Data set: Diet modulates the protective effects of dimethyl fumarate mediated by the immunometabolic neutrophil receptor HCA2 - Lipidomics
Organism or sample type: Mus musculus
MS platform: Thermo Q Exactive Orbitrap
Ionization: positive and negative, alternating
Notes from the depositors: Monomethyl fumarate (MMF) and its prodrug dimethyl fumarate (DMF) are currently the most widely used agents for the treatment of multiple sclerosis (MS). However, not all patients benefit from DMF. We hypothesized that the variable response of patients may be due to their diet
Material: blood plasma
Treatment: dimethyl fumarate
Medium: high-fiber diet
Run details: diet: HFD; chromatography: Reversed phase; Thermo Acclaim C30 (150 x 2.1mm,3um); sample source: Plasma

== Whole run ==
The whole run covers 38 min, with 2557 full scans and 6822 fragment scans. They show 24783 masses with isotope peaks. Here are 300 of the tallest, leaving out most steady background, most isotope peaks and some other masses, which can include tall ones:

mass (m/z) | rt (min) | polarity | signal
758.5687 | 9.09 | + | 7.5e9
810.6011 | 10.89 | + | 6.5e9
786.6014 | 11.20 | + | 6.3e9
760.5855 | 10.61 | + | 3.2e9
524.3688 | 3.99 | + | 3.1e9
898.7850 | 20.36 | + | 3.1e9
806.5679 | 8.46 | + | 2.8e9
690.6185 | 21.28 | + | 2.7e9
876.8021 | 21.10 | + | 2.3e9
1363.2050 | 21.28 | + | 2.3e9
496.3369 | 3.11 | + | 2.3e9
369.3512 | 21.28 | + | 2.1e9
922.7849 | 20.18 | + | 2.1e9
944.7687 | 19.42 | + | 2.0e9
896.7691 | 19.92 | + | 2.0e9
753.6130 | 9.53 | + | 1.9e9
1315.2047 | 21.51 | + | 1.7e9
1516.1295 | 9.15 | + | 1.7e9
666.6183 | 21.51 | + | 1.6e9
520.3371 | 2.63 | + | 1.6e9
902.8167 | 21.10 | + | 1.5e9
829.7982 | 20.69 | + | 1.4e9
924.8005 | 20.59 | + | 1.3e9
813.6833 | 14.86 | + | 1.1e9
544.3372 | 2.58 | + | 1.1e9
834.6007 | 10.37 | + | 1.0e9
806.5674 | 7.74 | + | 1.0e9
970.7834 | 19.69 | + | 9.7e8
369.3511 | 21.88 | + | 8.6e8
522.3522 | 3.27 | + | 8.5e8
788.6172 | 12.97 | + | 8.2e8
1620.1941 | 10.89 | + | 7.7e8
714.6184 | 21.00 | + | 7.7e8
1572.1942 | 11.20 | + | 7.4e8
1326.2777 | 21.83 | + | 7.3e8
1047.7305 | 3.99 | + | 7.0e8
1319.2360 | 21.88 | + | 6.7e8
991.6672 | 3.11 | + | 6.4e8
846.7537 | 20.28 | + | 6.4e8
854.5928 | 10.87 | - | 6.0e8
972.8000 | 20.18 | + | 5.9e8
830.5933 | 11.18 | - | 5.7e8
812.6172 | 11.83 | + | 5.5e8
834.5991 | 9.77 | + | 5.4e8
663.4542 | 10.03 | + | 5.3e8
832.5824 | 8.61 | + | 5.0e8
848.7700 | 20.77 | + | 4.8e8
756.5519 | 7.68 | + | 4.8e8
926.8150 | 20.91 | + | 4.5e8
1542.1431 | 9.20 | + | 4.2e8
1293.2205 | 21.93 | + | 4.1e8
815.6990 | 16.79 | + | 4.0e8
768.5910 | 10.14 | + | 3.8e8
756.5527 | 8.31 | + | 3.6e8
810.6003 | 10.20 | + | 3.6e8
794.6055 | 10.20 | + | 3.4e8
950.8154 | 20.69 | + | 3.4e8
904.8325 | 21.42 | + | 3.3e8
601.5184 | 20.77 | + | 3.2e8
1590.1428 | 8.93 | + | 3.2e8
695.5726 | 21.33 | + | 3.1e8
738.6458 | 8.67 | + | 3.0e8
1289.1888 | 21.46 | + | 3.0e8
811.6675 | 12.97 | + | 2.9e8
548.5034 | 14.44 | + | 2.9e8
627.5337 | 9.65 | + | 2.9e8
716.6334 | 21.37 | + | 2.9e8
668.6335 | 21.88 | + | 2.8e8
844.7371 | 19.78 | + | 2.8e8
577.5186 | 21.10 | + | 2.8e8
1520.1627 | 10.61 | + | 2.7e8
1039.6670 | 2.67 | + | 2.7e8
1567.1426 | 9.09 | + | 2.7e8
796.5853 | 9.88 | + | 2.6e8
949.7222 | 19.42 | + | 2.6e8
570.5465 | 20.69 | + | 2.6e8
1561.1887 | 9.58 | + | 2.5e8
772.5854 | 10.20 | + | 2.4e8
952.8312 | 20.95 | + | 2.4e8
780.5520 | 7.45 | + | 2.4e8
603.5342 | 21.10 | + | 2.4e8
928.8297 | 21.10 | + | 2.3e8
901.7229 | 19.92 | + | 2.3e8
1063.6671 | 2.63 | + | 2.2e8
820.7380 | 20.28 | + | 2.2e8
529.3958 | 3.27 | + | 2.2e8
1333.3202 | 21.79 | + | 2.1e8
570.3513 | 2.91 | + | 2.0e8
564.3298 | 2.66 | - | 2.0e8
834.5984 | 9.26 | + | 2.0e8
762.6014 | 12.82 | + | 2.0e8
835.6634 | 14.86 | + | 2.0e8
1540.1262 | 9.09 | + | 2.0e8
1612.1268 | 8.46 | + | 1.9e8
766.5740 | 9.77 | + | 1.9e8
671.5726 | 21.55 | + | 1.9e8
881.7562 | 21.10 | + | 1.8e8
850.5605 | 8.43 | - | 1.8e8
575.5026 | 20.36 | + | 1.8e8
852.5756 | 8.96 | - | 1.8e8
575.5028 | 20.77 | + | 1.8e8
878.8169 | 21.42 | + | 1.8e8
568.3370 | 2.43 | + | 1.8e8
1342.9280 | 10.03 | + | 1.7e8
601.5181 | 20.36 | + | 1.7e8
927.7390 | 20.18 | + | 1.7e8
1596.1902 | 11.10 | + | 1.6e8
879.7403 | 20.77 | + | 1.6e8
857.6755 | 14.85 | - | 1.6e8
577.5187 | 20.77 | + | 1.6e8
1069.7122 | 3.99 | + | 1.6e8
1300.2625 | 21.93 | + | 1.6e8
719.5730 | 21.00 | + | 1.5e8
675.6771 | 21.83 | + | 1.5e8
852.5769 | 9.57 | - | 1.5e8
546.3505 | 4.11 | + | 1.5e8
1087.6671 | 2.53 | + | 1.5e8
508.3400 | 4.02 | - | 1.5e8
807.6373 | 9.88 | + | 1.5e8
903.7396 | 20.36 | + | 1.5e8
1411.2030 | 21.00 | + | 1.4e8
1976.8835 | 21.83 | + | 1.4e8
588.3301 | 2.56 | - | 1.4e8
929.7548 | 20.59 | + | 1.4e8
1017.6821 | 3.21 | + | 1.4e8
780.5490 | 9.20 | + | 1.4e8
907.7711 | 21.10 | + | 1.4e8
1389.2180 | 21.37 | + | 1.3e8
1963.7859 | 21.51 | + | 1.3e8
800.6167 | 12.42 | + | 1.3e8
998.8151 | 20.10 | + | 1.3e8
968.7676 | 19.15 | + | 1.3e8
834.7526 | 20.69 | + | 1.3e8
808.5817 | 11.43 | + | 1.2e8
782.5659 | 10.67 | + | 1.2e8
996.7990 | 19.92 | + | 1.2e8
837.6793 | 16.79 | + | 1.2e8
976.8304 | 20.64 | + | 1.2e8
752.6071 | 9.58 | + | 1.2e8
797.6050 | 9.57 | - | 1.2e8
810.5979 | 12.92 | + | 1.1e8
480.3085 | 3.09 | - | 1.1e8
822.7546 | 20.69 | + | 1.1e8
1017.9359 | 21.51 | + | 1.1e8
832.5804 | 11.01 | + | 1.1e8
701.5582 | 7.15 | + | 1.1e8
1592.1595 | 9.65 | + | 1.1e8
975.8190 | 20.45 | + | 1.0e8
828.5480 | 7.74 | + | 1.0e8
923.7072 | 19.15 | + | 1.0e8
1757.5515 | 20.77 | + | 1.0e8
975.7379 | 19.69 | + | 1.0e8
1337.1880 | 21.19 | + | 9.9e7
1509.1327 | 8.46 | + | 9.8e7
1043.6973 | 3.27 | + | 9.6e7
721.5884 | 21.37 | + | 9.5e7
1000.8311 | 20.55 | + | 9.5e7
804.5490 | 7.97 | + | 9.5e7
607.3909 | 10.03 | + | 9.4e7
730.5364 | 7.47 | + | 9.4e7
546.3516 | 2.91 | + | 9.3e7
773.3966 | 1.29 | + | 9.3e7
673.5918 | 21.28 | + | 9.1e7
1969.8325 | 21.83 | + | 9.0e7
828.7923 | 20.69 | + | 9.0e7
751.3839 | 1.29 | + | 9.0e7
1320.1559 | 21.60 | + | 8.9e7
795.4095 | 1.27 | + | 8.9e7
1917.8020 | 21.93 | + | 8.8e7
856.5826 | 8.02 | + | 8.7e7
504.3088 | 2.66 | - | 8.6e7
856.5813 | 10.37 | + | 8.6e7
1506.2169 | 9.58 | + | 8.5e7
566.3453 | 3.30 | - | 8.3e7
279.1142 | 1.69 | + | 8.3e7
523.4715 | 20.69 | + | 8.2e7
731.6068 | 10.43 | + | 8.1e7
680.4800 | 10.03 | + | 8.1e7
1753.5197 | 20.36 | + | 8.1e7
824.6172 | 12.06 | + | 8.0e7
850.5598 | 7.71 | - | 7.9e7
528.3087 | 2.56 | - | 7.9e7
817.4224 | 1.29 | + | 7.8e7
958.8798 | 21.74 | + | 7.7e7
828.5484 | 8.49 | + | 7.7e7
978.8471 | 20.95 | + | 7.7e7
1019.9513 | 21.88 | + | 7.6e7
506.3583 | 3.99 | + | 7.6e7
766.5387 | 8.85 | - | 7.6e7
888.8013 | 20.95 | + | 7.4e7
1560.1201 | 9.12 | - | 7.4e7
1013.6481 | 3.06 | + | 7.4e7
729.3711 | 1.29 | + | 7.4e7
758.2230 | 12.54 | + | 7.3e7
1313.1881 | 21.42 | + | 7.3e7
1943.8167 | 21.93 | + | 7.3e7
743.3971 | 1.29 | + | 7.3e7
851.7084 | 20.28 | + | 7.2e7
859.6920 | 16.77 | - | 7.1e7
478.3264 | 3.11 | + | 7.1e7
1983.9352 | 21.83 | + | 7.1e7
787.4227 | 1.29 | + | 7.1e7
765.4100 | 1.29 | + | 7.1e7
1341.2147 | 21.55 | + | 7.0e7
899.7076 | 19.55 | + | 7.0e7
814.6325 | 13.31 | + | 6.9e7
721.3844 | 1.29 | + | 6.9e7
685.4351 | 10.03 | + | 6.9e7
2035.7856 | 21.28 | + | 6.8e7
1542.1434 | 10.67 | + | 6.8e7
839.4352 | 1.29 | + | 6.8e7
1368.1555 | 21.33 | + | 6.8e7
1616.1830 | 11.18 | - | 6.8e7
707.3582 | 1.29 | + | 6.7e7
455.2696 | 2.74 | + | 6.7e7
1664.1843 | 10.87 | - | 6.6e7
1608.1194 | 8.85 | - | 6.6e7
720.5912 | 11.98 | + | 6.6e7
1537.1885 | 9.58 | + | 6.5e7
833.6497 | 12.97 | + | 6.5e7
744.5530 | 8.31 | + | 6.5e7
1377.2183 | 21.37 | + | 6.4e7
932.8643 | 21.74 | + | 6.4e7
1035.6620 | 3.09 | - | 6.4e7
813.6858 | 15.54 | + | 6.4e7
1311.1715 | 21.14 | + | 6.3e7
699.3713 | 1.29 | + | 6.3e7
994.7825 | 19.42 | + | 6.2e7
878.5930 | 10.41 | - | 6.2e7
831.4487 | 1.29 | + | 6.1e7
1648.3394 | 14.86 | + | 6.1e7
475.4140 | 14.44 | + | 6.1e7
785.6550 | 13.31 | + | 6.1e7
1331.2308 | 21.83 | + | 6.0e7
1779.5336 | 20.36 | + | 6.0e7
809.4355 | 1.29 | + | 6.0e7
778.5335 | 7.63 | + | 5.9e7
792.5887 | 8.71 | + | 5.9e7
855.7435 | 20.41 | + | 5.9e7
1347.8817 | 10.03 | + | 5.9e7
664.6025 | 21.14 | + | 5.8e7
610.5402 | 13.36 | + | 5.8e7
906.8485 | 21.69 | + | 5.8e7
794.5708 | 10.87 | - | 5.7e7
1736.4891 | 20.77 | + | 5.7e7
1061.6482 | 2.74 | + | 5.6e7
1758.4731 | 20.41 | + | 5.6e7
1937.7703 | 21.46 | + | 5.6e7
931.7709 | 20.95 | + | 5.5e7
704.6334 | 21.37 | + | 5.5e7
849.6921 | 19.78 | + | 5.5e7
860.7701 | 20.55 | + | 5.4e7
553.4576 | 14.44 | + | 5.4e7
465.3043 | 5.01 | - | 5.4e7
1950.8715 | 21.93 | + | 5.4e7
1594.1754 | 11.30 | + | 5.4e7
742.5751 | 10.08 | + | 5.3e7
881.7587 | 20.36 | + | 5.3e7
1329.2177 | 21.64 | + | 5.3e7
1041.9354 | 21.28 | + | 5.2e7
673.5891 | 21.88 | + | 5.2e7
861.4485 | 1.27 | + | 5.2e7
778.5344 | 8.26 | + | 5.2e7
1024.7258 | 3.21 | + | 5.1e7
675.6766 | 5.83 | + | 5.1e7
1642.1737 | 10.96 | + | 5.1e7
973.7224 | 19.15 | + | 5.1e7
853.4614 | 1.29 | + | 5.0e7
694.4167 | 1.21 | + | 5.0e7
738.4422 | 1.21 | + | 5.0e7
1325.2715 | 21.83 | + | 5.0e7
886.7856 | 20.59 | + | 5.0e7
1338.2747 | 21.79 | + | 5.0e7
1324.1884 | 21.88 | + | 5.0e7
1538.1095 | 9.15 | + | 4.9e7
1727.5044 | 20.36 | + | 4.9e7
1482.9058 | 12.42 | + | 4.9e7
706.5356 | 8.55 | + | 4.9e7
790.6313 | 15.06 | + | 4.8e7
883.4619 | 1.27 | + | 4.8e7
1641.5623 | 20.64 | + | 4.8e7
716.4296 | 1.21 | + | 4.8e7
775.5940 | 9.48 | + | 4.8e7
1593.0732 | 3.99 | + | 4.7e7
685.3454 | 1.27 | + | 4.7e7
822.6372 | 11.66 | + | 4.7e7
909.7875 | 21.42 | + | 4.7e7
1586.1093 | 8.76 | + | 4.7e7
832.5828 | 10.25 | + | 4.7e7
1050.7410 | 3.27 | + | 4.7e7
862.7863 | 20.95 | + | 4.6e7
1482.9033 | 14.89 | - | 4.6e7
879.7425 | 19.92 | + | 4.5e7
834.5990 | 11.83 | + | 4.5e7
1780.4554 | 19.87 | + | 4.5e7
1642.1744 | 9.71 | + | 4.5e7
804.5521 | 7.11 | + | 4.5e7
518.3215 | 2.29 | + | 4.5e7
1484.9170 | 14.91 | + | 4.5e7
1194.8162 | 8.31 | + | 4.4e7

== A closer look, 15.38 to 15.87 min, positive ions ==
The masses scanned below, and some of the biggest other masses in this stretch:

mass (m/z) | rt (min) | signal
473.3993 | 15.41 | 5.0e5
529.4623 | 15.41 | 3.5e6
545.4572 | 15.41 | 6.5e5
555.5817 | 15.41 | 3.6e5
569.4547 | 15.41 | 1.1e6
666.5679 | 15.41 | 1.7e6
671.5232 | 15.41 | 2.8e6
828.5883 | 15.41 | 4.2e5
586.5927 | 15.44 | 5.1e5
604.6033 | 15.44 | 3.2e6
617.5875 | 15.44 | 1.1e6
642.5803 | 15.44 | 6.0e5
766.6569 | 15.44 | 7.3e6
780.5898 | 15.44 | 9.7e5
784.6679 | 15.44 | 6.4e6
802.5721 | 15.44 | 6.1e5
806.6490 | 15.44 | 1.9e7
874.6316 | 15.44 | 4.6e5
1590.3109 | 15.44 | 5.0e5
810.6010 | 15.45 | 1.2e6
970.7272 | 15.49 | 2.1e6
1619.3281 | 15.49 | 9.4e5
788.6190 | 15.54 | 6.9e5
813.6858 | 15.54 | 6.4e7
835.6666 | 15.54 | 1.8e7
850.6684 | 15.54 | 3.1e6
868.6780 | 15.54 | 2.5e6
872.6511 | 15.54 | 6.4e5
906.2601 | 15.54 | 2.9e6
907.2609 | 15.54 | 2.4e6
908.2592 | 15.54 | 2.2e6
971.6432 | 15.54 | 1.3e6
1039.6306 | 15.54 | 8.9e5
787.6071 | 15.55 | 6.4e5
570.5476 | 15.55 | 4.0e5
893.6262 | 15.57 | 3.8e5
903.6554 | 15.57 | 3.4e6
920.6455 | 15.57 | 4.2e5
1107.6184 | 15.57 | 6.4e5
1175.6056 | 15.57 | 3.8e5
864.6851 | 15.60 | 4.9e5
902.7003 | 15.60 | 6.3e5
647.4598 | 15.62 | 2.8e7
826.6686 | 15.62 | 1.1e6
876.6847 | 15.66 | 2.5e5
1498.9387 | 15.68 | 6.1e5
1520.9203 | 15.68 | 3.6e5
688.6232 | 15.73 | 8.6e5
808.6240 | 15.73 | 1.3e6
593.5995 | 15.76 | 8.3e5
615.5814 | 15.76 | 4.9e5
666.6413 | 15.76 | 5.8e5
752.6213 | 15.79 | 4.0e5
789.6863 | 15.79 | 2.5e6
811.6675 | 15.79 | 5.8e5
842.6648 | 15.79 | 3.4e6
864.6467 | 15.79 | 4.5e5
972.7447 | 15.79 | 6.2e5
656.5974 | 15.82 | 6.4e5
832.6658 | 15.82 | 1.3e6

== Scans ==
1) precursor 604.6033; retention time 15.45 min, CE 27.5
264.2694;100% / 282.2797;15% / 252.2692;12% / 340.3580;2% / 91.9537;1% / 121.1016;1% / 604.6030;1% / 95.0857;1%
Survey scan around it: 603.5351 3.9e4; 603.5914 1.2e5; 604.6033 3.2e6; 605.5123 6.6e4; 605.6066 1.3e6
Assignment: Level 3: Cer 18:1;O2/22:0 | C40H79NO3 | [M+H-H2O]+.
Peak assignments:
  252.2692 = C17H34N+
  264.2694 = C18H34N+
  282.2797 = C18H36NO+
  604.6030 = C40H78NO2+ (precursor)

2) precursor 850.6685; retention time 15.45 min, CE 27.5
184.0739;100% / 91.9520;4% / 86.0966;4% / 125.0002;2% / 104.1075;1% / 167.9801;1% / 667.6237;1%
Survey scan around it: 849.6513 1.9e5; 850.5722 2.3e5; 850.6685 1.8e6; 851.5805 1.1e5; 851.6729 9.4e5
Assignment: Level 3: PC O-42:5 | C50H92NO7P | [M+H]+.
Peak assignments:
  184.0739 = C5H15NO4P+

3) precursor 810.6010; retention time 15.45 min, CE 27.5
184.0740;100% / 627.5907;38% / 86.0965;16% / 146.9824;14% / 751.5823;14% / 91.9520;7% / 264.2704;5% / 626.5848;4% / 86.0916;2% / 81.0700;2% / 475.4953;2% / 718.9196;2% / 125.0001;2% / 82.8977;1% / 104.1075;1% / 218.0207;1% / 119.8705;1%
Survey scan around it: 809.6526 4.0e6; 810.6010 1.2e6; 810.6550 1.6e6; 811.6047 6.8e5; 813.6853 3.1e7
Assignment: Ion C46H85NO8P+, likely [M+H]+ of C46H84NO8P; structure open. Class: Glycerophospholipids.
Peak assignments:
  86.0965 = C5H12N+
  184.0740 = C5H15NO4P+
  264.2704 = C18H34N+

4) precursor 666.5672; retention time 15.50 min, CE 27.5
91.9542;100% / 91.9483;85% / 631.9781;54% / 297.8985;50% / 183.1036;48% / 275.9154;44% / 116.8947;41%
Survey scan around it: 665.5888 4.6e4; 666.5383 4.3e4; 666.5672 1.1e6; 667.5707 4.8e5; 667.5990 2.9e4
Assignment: Likely inorganic or metal-containing ion.

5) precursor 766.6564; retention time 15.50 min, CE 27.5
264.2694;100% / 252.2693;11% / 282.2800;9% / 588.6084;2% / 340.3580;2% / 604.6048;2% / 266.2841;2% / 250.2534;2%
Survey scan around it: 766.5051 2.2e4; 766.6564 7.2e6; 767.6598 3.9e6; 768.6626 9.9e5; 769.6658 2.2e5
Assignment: Ion C46H88NO7+, likely [M+H-H2O]+ of C46H89NO8; structure open.
Peak assignments:
  252.2693 = C17H34N+
  264.2694 = C18H34N+
  282.2800 = C18H36NO+

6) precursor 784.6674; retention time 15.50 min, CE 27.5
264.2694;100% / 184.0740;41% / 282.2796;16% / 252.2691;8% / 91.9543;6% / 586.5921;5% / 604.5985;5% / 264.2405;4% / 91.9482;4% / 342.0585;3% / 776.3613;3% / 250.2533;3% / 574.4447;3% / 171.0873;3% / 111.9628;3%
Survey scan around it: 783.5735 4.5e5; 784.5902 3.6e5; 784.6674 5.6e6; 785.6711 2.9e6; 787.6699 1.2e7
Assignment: hexosylceramide; HexCer 18:1;O2/22:0; C46H89NO8; [M+H]+.
Peak assignments:
  252.2691 = C17H34N+
  264.2694 = C18H34N+
  282.2796 = C18H36NO+
  586.5921 = C40H76NO+

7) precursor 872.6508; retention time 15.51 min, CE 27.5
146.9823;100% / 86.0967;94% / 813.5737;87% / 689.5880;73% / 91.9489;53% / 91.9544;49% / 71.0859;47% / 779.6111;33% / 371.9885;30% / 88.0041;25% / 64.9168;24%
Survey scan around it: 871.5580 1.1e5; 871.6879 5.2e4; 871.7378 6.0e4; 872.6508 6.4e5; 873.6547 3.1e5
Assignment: Comes out with scan 2, and together they fit one molecule, C50H92NO7P, as [M+H]+ there and [M+Na]+ here. That would make the ion C50H92NNaO7P+.
Peak assignments:
  71.0859 = C5H11+
  86.0967 = C5H12N+
  88.0041 = C2H2NO3+
  146.9823 = C2H5NaO4P+
  813.5737 = C47H83NaO7P+

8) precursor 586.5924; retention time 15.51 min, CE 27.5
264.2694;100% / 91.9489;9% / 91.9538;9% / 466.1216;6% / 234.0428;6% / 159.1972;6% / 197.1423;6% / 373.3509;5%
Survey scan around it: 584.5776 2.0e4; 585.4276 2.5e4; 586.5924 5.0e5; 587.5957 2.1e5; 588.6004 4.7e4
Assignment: Best ion formula, uncertain: C40H76NO+. Another ion of the same compound would help confirm this.
Peak assignments:
  264.2694 = C18H34N+

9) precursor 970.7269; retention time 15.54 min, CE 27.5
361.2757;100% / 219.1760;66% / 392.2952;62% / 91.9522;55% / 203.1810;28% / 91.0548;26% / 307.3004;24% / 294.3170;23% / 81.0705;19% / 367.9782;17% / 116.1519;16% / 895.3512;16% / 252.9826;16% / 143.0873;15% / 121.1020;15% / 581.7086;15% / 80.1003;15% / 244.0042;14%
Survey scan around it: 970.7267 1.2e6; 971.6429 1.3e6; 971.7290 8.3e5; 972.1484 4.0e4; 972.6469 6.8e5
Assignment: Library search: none. Formula: undetermined. By mass alone: 121.1020 C9H13+, 91.0548 C7H7+, 81.0705 C6H9+. Commonly read as 91.0548 (benzyl or tropylium), though other structures fit.

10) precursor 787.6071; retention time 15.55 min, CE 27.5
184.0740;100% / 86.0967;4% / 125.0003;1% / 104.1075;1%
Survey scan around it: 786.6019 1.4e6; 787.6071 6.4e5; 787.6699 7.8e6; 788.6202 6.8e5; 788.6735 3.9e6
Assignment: Composition C44H85NO8P+; not identified further. Class: Glycerophospholipids. What was isolated is the M+1 isotope of that ion. The spectrum may be mixed.

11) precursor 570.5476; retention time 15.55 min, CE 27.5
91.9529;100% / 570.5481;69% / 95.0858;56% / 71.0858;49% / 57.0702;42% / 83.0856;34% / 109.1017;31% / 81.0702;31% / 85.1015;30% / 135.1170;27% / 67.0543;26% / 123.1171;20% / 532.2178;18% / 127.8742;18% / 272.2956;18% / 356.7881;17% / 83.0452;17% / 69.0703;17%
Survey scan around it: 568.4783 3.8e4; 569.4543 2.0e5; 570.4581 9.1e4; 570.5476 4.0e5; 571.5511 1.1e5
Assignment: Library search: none. Formula: undetermined. By mass alone: 135.1170 C10H15+, 123.1171 C9H15+, 109.1017 C8H13+, 95.0858 C7H11+, 85.1015 C6H13+, 83.0856 C6H11+, 81.0702 C6H9+, 71.0858 C5H11+, 69.0703 C5H9+, 67.0543 C5H7+, 57.0702 C4H9+.

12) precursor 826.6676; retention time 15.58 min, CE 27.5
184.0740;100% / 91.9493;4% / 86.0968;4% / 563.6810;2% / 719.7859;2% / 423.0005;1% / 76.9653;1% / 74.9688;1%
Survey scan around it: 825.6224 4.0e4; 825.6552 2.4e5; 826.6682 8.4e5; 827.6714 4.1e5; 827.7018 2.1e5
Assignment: Lipid: PC O-40:3 (C48H92NO7P, [M+H]+).
Peak assignments:
  184.0740 = C5H15NO4P+

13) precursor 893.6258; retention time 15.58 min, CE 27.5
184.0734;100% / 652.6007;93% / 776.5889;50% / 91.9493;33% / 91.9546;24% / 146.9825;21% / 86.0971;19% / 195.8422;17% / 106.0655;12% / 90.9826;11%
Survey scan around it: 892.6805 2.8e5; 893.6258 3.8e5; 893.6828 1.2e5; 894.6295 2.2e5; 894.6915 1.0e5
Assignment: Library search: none. Formula: undetermined. By mass alone: 106.0655 C7H8N+, 86.0971 C5H12N+.

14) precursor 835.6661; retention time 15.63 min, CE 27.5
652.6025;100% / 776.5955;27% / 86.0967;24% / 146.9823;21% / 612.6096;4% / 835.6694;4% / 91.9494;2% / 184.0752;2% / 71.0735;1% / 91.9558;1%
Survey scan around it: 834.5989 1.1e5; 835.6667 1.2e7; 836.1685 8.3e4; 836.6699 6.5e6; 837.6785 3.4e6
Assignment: [M+Na]+ of SM 42:2;O2, C47H93N2O6P.
Peak assignments:
  86.0967 = C5H12N+
  146.9823 = C2H5NaO4P+
  776.5955 = C44H84NNaO6P+
  835.6694 = C47H93N2NaO6P+ (precursor)

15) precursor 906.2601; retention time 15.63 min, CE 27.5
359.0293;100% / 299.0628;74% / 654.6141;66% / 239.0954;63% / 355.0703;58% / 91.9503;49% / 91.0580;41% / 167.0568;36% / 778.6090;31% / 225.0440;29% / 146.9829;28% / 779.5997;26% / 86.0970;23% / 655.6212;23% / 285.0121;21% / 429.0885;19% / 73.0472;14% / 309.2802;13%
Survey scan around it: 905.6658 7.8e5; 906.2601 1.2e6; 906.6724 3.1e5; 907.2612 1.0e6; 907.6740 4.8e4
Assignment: Likely siloxane background ion.

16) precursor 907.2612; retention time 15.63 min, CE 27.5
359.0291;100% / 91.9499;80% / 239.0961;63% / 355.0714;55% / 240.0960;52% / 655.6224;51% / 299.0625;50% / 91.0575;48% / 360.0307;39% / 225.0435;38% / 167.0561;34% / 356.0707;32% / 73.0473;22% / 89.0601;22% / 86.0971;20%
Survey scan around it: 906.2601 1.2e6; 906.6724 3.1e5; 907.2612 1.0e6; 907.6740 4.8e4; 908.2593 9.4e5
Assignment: Likely siloxane background ion.

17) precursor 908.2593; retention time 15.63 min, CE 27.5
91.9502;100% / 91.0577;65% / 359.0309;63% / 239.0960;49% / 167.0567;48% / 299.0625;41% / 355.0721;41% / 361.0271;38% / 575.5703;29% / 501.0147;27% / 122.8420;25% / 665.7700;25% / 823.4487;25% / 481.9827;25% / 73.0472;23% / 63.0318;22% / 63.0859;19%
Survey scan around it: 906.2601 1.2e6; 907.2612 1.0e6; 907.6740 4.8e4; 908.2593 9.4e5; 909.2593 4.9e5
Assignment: Likely siloxane background ion. A better scan would help confirm this.

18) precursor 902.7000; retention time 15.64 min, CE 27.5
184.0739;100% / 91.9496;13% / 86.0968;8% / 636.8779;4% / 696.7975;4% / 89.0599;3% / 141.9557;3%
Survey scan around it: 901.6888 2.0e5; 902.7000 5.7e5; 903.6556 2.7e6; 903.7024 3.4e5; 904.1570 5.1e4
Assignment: Likely the lipid PC O-46:7 (C54H96NO7P, [M+H]+).
Peak assignments:
  86.0968 = C5H12N+
  184.0739 = C5H15NO4P+

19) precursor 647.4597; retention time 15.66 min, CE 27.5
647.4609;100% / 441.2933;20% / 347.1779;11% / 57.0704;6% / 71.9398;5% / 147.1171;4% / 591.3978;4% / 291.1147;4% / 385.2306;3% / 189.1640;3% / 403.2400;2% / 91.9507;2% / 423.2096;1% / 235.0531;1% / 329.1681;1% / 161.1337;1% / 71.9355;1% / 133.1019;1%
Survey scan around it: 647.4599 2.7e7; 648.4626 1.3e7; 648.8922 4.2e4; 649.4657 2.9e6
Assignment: [M+H]+ of C42H63O3P; best candidate, uncertain: Irgafos 168, CC(C)(C)c1ccc(OP(Oc2ccc(C(C)(C)C)cc2C(C)(C)C)Oc2ccc(C(C)(C)C)cc2C(C)(C)C)c(C(C)(C)C)c1. Class: Benzene and substituted derivatives.
Peak assignments:
  57.0704 = C4H9+
  147.1171 = C11H15+
  189.1640 = C14H21+
  235.0531 = C12H12O3P+
  291.1147 = C16H20O3P+
  347.1779 = C20H28O3P+
  403.2400 = C24H36O3P+
  423.2096 = C26H32O3P+
  591.3978 = C38H56O3P+
  647.4609 = C42H64O3P+ (precursor)
Structure candidates for C42H63O3P [M+H]+, most likely first:
  Irgafos 168, CC(C)(C)c1ccc(OP(Oc2ccc(C(C)(C)C)cc2C(C)(C)C)Oc2ccc(C(C)(C)C)cc2C(C)(C)C)c(C(C)(C)C)c1: 0.60
  tris(3,5-ditert-butylphenyl) phosphite, CC(C)(C)c1cc(OP(Oc2cc(C(C)(C)C)cc(C(C)(C)C)c2)Oc2cc(C(C)(C)C)cc(C(C)(C)C)c2)cc(C(C)(C)C)c1: 0.07
  something else: 0.33

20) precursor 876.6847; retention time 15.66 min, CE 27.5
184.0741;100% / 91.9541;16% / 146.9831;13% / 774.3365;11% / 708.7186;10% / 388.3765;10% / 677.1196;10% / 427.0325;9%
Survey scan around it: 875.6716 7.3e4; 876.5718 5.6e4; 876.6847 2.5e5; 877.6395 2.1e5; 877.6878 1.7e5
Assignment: Best ion formula, uncertain: C52H95NO7P+.
Peak assignments:
  184.0741 = C5H15NO4P+

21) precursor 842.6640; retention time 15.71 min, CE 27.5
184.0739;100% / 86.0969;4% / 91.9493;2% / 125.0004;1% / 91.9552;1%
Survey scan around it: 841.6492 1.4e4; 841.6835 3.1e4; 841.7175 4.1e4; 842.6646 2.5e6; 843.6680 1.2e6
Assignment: PC 40:2, C48H92NO8P, [M+H]+; phosphatidylcholine by its class-specific fragments. Sum composition; the individual chains are not resolved.
Peak assignments:
  184.0739 = C5H15NO4P+

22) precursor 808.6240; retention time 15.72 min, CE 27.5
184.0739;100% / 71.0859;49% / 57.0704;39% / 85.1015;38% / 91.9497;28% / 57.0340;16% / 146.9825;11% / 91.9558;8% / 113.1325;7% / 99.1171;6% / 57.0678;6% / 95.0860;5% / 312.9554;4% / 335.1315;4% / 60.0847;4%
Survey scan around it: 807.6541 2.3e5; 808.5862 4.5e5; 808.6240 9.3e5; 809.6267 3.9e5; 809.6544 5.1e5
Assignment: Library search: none. Formula: undetermined. By mass alone: 113.1325 C8H17+, 99.1171 C7H15+, 85.1015 C6H13+, 71.0859 C5H11+, 57.0704 C4H9+, 57.0340 C3H5O+.

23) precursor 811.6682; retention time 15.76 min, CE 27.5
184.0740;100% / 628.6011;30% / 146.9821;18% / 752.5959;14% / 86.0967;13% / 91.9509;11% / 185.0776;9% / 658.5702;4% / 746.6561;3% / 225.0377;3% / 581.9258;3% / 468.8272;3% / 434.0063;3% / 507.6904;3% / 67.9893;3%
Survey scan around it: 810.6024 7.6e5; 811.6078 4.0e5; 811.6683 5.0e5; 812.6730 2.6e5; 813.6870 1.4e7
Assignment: Composition C45H93N2NaO6P+; not identified further. Another ion of the same compound would help confirm this.
Peak assignments:
  86.0967 = C5H12N+
  146.9821 = C2H5NaO4P+
  752.5959 = C42H84NNaO6P+

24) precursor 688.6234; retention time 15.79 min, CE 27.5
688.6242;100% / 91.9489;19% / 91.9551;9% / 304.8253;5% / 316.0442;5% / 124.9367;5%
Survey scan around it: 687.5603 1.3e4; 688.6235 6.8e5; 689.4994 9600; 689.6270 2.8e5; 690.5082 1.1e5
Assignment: Composition C42H83NNaO4+; not identified further. Another ion of the same compound would help confirm this.

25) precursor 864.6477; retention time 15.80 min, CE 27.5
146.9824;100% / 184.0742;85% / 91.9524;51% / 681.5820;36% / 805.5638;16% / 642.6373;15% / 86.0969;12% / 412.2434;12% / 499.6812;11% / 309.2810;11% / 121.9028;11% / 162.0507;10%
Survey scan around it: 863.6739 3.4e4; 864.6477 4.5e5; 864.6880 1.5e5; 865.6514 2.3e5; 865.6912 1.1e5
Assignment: Appears at about the same time as scan 21, and together they fit one molecule, C48H92NO8P, as [M+H]+ there and [M+Na]+ here. Going by this scan only: Best ion formula, uncertain: C50H91NO8P+.

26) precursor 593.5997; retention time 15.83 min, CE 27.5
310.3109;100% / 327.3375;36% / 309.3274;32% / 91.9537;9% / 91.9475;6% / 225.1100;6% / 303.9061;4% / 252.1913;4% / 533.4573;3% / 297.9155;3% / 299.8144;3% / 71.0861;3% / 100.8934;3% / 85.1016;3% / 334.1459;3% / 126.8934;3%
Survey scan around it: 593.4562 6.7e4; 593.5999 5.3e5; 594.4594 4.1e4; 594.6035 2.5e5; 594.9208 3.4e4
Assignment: Likely CCCCCCCCCCCCCCCCCC(=O)NCCNC(=O)CCCCCCCCCCCCCCCCC or a close isomer (C38H76N2O2, [M+H]+). Class: Fatty Acyls.
Peak assignments:
  309.3274 = C20H41N2+
  310.3109 = C20H40NO+
  327.3375 = C20H43N2O+

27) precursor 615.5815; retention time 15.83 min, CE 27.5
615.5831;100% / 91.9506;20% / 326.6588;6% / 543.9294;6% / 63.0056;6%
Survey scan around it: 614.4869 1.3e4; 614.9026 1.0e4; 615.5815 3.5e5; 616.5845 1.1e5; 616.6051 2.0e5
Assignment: Elutes with scan 26, and the two masses fit one molecule, C38H76N2O2, as [M+H]+ there and [M+Na]+ here. The ion is then C38H76N2NaO2+.

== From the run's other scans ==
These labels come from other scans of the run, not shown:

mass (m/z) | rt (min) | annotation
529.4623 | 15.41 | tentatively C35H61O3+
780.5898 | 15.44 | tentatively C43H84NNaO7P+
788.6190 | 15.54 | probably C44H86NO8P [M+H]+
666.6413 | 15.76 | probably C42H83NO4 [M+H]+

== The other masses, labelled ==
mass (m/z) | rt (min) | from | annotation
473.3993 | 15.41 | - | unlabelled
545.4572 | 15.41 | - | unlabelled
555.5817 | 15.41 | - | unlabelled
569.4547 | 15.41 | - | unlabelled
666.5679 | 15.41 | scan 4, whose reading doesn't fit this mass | unlabelled
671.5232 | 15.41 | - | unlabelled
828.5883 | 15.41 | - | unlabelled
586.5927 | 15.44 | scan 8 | tentatively C40H76NO+
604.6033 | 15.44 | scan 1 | Cer 18:1;O2/22:0, C40H79NO3 [M+H-H2O]+
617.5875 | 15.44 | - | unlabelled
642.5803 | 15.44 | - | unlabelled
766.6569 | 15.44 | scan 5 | probably C46H89NO8 [M+H-H2O]+
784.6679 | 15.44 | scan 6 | HexCer 18:1;O2/22:0, C46H89NO8 [M+H]+
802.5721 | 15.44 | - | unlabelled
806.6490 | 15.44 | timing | probably [M+Na]+ of the molecule that gives 784.6679 (HexCer 18:1;O2/22:0)
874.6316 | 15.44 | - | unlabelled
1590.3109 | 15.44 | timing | probably [2M+Na]+ of the molecule that gives 784.6679 (HexCer 18:1;O2/22:0)
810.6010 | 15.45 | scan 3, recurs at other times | probably C46H84NO8P [M+H]+ (perhaps background, or a peak's tail)
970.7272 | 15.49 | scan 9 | unlabelled
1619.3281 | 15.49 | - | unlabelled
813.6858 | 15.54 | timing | probably [M+H]+ of the molecule that gives 835.6666 (SM 42:2;O2)
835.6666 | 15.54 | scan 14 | SM 42:2;O2, C47H93N2O6P [M+Na]+
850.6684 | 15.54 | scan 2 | PC O-42:5, C50H92NO7P [M+H]+
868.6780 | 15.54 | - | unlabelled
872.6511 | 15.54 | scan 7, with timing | probably [M+Na]+ of the molecule that gives 850.6684 (PC O-42:5)
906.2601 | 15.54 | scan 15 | probably a siloxane background ion
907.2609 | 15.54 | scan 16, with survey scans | probably an isotope peak of 906.2601
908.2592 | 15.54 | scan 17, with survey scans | probably an isotope peak of 906.2601
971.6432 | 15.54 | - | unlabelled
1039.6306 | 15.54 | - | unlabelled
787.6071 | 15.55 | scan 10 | perhaps an isotope peak of C44H85NO8P+
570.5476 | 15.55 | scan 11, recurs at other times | unlabelled (perhaps background, or a peak's tail)
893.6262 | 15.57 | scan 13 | unlabelled
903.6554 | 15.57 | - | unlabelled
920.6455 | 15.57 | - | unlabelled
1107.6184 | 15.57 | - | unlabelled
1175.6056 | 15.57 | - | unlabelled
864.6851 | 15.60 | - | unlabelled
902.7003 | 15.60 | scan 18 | likely PC O-46:7, C54H96NO7P [M+H]+
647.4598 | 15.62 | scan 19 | tentatively Irgafos 168, C42H63O3P [M+H]+, usually a lab contaminant
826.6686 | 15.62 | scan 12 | PC O-40:3, C48H92NO7P [M+H]+
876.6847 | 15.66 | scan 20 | tentatively C52H95NO7P+
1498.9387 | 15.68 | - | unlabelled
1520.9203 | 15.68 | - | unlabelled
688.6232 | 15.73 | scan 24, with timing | probably [M+Na]+ of the molecule that gives 666.6413 (C42H83NO4)
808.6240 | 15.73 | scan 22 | unlabelled
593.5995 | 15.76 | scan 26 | likely CCCCCCCCCCCCCCCCCC(=O)NCCNC(=O)CCCCCCCCCCCCCCCCC or an isomer, C38H76N2O2 [M+H]+, usually a lab contaminant
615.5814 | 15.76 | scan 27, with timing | probably [M+Na]+ of the molecule that gives 593.5995 (C38H76N2O2), usually a lab contaminant
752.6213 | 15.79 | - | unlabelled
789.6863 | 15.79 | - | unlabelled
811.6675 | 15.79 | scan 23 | probably C45H93N2NaO6P+
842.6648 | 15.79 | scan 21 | PC 40:2, C48H92NO8P [M+H]+
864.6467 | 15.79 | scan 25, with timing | tentatively C50H91NO8P+, though it may just be [M+Na]+ of the molecule that gives 842.6648 (PC 40:2)
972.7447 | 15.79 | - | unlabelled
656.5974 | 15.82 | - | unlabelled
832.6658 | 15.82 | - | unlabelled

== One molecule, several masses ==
- At 15.44 min, 3 masses probably come from one molecule, HexCer 18:1;O2/22:0 (C46H89NO8): 784.6679 [M+H]+, 806.6490 [M+Na]+ and 1590.3109 [2M+Na]+.
- At 15.54 min, 2 masses probably come from one molecule, SM 42:2;O2 (C47H93N2O6P): 835.6666 [M+Na]+ and 813.6858 [M+H]+.
- At 15.54 min, 2 masses probably come from one molecule, PC O-42:5 (C50H92NO7P): 850.6684 [M+H]+ and 872.6511 [M+Na]+.
- At 15.76 min, 2 masses probably come from one molecule, likely CCCCCCCCCCCCCCCCCC(=O)NCCNC(=O)CCCCCCCCCCCCCCCCC or an isomer (C38H76N2O2), usually a lab contaminant: 593.5995 [M+H]+ and 615.5814 [M+Na]+.
- At 15.76 min, 2 masses probably come from one molecule, C42H83NO4: 666.6413 [M+H]+ and 688.6232 [M+Na]+.